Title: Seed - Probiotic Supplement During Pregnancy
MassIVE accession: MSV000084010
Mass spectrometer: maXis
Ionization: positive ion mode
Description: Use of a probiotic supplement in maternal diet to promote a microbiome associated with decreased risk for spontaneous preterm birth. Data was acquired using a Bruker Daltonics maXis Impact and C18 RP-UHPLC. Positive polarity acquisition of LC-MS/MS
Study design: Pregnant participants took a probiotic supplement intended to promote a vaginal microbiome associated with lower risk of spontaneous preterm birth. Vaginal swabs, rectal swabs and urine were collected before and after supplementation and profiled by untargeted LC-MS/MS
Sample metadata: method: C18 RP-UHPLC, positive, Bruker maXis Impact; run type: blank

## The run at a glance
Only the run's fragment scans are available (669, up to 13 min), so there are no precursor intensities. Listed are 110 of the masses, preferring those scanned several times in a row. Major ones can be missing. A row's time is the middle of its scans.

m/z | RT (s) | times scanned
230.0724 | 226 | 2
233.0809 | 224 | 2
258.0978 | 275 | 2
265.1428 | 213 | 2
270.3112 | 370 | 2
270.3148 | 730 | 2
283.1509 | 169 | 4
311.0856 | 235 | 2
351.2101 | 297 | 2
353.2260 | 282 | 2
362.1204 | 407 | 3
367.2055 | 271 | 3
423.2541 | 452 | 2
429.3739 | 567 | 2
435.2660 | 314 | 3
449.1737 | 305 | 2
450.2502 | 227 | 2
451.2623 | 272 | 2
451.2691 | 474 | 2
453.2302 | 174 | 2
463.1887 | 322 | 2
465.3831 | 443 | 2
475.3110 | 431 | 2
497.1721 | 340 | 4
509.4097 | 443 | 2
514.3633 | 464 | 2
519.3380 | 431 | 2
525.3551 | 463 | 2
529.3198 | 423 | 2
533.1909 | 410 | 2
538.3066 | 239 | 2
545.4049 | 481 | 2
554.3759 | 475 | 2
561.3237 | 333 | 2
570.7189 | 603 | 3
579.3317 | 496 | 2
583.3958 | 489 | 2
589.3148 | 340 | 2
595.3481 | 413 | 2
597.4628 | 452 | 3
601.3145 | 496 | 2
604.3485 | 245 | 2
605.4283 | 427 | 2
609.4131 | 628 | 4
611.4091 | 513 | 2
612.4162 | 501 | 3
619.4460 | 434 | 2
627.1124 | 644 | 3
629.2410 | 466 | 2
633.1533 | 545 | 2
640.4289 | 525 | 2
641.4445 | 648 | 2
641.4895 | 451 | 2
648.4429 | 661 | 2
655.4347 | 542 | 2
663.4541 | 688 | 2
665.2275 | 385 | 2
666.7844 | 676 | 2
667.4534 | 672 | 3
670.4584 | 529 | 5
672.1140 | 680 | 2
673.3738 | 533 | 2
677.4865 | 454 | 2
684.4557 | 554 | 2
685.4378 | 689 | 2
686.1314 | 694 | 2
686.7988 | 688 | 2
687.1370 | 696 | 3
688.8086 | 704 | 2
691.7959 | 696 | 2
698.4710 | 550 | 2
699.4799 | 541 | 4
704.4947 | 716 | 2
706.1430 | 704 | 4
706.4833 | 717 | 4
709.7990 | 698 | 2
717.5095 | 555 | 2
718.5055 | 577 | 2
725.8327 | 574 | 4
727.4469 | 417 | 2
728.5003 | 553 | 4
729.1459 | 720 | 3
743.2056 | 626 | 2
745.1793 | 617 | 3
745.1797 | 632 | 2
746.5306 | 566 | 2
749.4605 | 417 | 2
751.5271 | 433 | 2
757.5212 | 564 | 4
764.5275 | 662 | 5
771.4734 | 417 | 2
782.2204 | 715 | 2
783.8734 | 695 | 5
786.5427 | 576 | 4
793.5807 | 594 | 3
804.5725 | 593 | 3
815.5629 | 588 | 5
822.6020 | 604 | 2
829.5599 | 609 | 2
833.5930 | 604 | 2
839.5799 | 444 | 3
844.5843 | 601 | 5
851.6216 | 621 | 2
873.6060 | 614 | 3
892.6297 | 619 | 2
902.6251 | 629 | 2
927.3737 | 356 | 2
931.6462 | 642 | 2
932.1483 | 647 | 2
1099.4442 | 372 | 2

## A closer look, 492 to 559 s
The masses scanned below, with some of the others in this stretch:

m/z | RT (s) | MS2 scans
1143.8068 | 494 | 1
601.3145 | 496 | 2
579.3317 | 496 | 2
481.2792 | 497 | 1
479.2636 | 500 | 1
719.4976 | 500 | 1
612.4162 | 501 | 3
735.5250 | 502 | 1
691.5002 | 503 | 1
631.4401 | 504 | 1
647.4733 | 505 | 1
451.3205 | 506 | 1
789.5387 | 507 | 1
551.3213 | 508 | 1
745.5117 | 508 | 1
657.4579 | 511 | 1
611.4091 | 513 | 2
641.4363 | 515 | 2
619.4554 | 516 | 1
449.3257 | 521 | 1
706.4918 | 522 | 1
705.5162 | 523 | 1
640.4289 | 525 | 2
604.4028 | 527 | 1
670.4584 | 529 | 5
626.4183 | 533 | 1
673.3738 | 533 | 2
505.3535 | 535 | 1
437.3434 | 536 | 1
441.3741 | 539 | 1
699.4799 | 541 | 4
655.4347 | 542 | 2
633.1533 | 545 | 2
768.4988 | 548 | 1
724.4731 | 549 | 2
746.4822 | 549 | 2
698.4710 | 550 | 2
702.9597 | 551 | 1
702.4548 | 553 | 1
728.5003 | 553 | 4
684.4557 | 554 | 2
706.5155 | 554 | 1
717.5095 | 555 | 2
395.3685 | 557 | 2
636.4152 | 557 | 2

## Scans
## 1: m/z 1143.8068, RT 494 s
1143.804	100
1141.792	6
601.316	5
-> Best ion formula, uncertain: C57H116NaO20+. Another ion of the same compound would help confirm this.

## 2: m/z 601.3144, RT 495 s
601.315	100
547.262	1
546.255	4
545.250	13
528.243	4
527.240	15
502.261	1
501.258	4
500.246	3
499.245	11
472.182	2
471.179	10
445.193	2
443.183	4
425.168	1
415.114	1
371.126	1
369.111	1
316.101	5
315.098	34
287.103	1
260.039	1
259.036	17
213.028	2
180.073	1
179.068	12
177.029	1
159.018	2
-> Likely formula C28H51O10P ([M+Na]+, ion C28H51NaO10P+). This scan alone may not settle the call. Confidence 0.77.
Annotated peaks: 601.315 precursor; 545.250 C24H43NaO10P+; 527.240 C24H41NaO9P+; 471.179 C20H33NaO9P+; 445.193 C19H35NaO8P+; 443.183 C19H33NaO8P+; 213.028 C7H11NaO4P+; 179.068 C8H12NaO3+; 159.018 C4H9NaO3P+

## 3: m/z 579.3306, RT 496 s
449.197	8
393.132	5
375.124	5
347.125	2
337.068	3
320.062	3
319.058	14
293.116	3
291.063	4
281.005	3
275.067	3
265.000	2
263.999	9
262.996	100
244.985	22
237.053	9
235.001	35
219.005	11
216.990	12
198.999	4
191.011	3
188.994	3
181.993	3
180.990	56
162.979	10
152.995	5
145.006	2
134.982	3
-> Comes out with scan 2, and the two masses fit one molecule, C28H51O10P, as [M+Na]+ there and [M+H]+ here. The ion is then C28H52O10P+.
Ranked candidates for C28H51O10P [M+H]+: CCCCOC(=O)CC(C(=O)OCCCC)P(=O)(OCCCC)C(CC(=O)OCCCC)C(=O)OCCCC (in silico) (0.13); other (0.87)
Annotated peaks: 449.197 C20H34O9P+; 393.132 C16H26O9P+; 244.985 C8H6O7P+; 219.005 C7H8O6P+; 216.990 C7H6O6P+; 198.999 C4H8O7P+; 180.990 C4H6O6P+; 162.979 C4H4O5P+; 152.995 C3H6O5P+

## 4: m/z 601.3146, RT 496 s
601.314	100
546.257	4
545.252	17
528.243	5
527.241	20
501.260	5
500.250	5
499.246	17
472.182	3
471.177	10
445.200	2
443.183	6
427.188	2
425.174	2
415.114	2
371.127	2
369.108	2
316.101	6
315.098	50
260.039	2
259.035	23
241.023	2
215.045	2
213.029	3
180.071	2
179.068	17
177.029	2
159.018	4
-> Likely formula C28H51O10P ([M+Na]+, ion C28H51NaO10P+). This scan alone may not settle the call. Confidence 0.78.
Annotated peaks: 601.314 precursor; 545.252 C24H43NaO10P+; 527.241 C24H41NaO9P+; 471.177 C20H33NaO9P+; 443.183 C19H33NaO8P+; 425.174 C19H31NaO7P+; 179.068 C8H12NaO3+; 177.029 C4H11NaO4P+; 159.018 C4H9NaO3P+

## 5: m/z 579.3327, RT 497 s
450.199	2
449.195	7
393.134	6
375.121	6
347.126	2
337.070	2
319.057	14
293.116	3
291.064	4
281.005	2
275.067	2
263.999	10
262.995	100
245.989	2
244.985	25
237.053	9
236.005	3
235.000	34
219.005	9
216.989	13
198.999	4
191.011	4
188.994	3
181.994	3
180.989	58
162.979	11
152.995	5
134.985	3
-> Comes out with scan 2, and the two masses fit one molecule, C28H51O10P, as [M+Na]+ there and [M+H]+ here. That would make the ion C28H52O10P+.
Ranked candidates for C28H51O10P [M+H]+: CCCCOC(=O)CC(C(=O)OCCCC)P(=O)(OCCCC)C(CC(=O)OCCCC)C(=O)OCCCC (in silico) (0.13); other (0.87)
Annotated peaks: 449.195 C20H34O9P+; 393.134 C16H26O9P+; 244.985 C8H6O7P+; 219.005 C7H8O6P+; 216.989 C7H6O6P+; 198.999 C4H8O7P+; 180.989 C4H6O6P+; 162.979 C4H4O5P+; 152.995 C3H6O5P+

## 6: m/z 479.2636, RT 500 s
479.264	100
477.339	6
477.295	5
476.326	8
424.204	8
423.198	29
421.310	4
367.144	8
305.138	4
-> Losses from the precursor: C4H8 to 423.198. Tentative formulas, best first: C26H39O8+ 0.22. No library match.

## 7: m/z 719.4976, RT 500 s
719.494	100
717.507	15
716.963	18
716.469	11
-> Best ion formula, uncertain: C36H72NaO12+.

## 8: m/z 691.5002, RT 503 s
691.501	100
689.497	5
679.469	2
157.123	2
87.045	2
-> Best ion formula, uncertain: C36H72N2O8P+. This scan alone may not settle the call.

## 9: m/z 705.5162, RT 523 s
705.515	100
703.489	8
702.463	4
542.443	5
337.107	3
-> Best ion formula, uncertain: C37H74N2O8P+. This scan alone may not settle the call.

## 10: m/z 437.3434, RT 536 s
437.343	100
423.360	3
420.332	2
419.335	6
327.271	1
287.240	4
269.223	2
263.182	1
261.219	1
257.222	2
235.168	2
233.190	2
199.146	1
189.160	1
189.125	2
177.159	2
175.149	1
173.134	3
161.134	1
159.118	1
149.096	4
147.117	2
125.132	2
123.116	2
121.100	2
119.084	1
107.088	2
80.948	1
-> Best ion formula, uncertain: C30H45O2+. Confidence 0.89.
Annotated peaks: 437.343 precursor; 419.335 C30H43O+; 327.271 C23H35O+; 287.240 C20H31O+; 263.182 C20H23+; 261.219 C18H29O+; 235.168 C15H23O2+; 233.190 C16H25O+; 175.149 C13H19+; 173.134 C13H17+; 161.134 C12H17+; 159.118 C12H15+; 149.096 C10H13O+; 147.117 C11H15+; 125.132 C9H17+; 123.116 C9H15+; 121.100 C9H13+; 119.084 C9H11+

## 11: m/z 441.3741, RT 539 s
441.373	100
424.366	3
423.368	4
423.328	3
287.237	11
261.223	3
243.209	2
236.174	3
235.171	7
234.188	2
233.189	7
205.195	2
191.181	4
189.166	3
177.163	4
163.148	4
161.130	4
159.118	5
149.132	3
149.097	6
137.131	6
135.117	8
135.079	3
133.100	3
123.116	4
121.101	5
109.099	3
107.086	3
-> [M+H]+ of C30H48O2, probably 11-oxo-alpha-amyrin, CC1CCC2(C)CCC3(C)C(=CC(=O)C4C5(C)CCC(O)C(C)(C)C5CCC43C)C2C1C. Confidence 0.70. Likely class: Prenol lipids.
Ranked candidates for C30H48O2 [M+H]+: 11-oxo-alpha-amyrin, CC1CCC2(C)CCC3(C)C(=CC(=O)C4C5(C)CCC(O)C(C)(C)C5CCC43C)C2C1C (0.70); 11-oxo-beta-amyrin, CC1(C)CCC2(C)CCC3(C)C(=CC(=O)C4C5(C)CCC(O)C(C)(C)C5CCC43C)C2C1 (0.16); other (0.14)
Annotated peaks: 441.373 precursor; 287.237 C20H31O+; 261.223 C18H29O+; 243.209 C18H27+; 235.171 C15H23O2+; 233.189 C16H25O+; 205.195 C15H25+; 191.181 C14H23+; 189.166 C14H21+; 177.163 C13H21+; 163.148 C12H19+; 159.118 C12H15+; 149.132 C11H17+; 149.097 C10H13O+; 137.131 C10H17+; 135.117 C10H15+; 133.100 C10H13+; 123.116 C9H15+; 121.101 C9H13+; 107.086 C8H11+

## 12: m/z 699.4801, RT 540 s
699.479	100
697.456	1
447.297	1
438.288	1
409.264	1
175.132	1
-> Best ion formula, uncertain: C38H69NO8P+. What was isolated is the M+1 isotope of that ion.

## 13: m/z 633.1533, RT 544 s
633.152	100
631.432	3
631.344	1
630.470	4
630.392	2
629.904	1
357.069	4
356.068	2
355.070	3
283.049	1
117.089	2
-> Reads as siloxane background ion. This scan alone may not settle the call. Confidence 0.92.

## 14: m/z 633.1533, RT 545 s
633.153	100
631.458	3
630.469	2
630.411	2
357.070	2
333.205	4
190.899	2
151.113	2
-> Reads as siloxane background ion. This scan alone may not settle the call. Confidence 0.93.

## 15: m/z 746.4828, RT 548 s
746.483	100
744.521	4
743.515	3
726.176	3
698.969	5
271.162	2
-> Best ion formula, uncertain: C42H69NO8P+. This scan alone may not settle the call.

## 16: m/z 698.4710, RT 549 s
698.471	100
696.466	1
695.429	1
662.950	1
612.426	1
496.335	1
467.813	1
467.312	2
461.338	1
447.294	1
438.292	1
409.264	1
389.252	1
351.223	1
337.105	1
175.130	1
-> Tentatively the lipid PC 30:4 (C38H68NO8P, [M+H]+). This scan alone may not settle the call. Confidence 0.65.
Annotated peaks: 698.471 precursor; 496.335 C24H51NO7P+; 467.312 C23H48O7P+; 461.338 C25H50O5P+

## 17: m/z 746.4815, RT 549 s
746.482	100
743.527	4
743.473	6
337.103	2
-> Best ion formula, uncertain: C42H69NO8P+. This scan alone may not settle the call.

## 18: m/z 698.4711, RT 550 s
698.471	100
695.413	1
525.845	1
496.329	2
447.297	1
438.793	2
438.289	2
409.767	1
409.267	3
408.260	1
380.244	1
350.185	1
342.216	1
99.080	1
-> Best ion formula, uncertain: C38H69NO8P+. This scan alone may not settle the call.

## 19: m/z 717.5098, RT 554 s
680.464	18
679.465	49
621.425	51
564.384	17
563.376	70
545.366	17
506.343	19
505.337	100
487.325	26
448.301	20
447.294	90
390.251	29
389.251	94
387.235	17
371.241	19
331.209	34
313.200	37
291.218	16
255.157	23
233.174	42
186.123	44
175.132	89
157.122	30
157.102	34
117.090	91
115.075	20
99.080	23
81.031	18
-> Tentative formulas, best first: C39H74O9P+ 0.32. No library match.

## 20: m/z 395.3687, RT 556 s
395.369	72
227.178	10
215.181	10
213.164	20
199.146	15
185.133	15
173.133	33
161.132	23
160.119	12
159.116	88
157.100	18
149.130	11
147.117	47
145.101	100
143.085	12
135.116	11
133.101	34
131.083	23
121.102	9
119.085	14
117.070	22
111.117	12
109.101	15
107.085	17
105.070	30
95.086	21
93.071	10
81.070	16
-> Best ion formula, uncertain: C29H47+. Confidence 0.88. Likely class: Steroids and steroid derivatives.
Ranked candidates: Ikshusterol, CCC(CCC(C)C1CCC2C3C(O)C=C4CC(O)CCC4(C)C3CCC12C)C(C)C as [M+H-2H2O]+ (0.19); Stigmast-4-ene-3,6-diol, CCC(CCC(C)C1CCC2C3CC(O)C4=CC(O)CCC4(C)C3CCC12C)C(C)C as [M+H-2H2O]+ (0.04); CCC(CCC(C)C1CCC2C3C=CC4=CC=CCC4(C)C3CCC12C)C(C)C as [M+H]+ (0.04); other (0.73)
Annotated peaks: 395.369 precursor; 227.178 C17H23+; 215.181 C16H23+; 213.164 C16H21+; 199.146 C15H19+; 185.133 C14H17+; 173.133 C13H17+; 161.132 C12H17+; 159.116 C12H15+; 157.100 C12H13+; 147.117 C11H15+; 145.101 C11H13+; 143.085 C11H11+; 135.116 C10H15+; 133.101 C10H13+; 121.102 C9H13+; 119.085 C9H11+; 117.070 C9H9+; 111.117 C8H15+; 109.101 C8H13+; 107.085 C8H11+; 105.070 C8H9+; 95.086 C7H11+; 93.071 C7H9+; 81.070 C6H9+

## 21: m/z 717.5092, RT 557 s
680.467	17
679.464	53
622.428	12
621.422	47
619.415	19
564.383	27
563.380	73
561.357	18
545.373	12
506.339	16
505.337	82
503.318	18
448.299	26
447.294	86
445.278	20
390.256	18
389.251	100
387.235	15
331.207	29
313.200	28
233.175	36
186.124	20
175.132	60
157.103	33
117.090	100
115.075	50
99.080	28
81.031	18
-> Tentative formulas, best first: C46H69O6+ 0.20. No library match.

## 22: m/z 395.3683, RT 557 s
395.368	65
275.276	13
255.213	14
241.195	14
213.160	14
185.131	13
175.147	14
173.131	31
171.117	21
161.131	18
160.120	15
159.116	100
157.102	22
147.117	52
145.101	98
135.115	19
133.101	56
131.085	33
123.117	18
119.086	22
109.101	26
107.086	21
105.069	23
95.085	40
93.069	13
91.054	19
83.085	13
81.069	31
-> Best ion formula, uncertain: C29H47+. Confidence 0.88. Likely class: Steroids and steroid derivatives.
Ranked candidates: Ikshusterol, CCC(CCC(C)C1CCC2C3C(O)C=C4CC(O)CCC4(C)C3CCC12C)C(C)C as [M+H-2H2O]+ (0.19); Stigmast-4-ene-3,6-diol, CCC(CCC(C)C1CCC2C3CC(O)C4=CC(O)CCC4(C)C3CCC12C)C(C)C as [M+H-2H2O]+ (0.04); CCC(CCC(C)C1CCC2C3C=CC4=CC=CCC4(C)C3CCC12C)C(C)C as [M+H]+ (0.04); other (0.73)
Annotated peaks: 395.368 precursor; 275.276 C20H35+; 255.213 C19H27+; 241.195 C18H25+; 185.131 C14H17+; 175.147 C13H19+; 173.131 C13H17+; 171.117 C13H15+; 161.131 C12H17+; 159.116 C12H15+; 157.102 C12H13+; 147.117 C11H15+; 145.101 C11H13+; 135.115 C10H15+; 133.101 C10H13+; 131.085 C10H11+; 123.117 C9H15+; 119.086 C9H11+; 109.101 C8H13+; 107.086 C8H11+; 105.069 C8H9+; 95.085 C7H11+; 93.069 C7H9+; 91.054 C7H7+; 83.085 C6H11+; 81.069 C6H9+

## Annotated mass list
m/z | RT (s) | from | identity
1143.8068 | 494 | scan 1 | tentatively C57H116NaO20+
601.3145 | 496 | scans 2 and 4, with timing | probably [M+Na]+ of the molecule that gives 579.3317 (C28H51O10P)
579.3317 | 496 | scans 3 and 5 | probably C28H51O10P [M+H]+
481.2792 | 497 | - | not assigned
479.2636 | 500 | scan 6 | not assigned
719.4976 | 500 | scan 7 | tentatively C36H72NaO12+
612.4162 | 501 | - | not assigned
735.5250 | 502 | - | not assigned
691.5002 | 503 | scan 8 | tentatively C36H72N2O8P+
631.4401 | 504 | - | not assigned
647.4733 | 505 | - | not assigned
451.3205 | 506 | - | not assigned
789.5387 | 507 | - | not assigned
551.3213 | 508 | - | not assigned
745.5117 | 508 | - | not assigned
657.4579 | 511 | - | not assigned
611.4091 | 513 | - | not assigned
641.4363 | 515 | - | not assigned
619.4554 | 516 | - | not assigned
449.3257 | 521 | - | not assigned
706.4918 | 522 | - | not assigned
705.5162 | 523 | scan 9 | tentatively C37H74N2O8P+
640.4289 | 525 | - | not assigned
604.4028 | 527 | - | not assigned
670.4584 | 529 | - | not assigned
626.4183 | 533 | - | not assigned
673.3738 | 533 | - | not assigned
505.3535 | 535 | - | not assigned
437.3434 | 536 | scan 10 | tentatively C30H45O2+
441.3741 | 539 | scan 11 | likely 11-oxo-alpha-amyrin, C30H48O2 [M+H]+
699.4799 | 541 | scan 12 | perhaps an isotope peak of C38H69NO8P+
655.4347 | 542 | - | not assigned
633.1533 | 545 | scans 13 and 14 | probably a siloxane background ion
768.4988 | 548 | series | likely an ethoxylated polymer, in a series 44.026 Da apart in neutral mass
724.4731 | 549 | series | likely an ethoxylated polymer, in a series 44.026 Da apart in neutral mass
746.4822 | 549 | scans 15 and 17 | tentatively C42H69NO8P+, in a PEG-type series, so probably a contaminant
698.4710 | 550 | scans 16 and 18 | tentatively PC 30:4, C38H68NO8P [M+H]+
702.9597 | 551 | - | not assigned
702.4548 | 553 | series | likely an ethoxylated polymer, in a series 44.026 Da apart in neutral mass
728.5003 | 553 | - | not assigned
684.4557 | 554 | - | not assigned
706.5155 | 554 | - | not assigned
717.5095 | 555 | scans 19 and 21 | not assigned
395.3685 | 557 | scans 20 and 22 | tentatively C29H47+
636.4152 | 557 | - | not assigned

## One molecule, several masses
- At 496 s, 2 masses probably come from one molecule, C28H51O10P: 579.3317 [M+H]+ and 601.3145 [M+Na]+.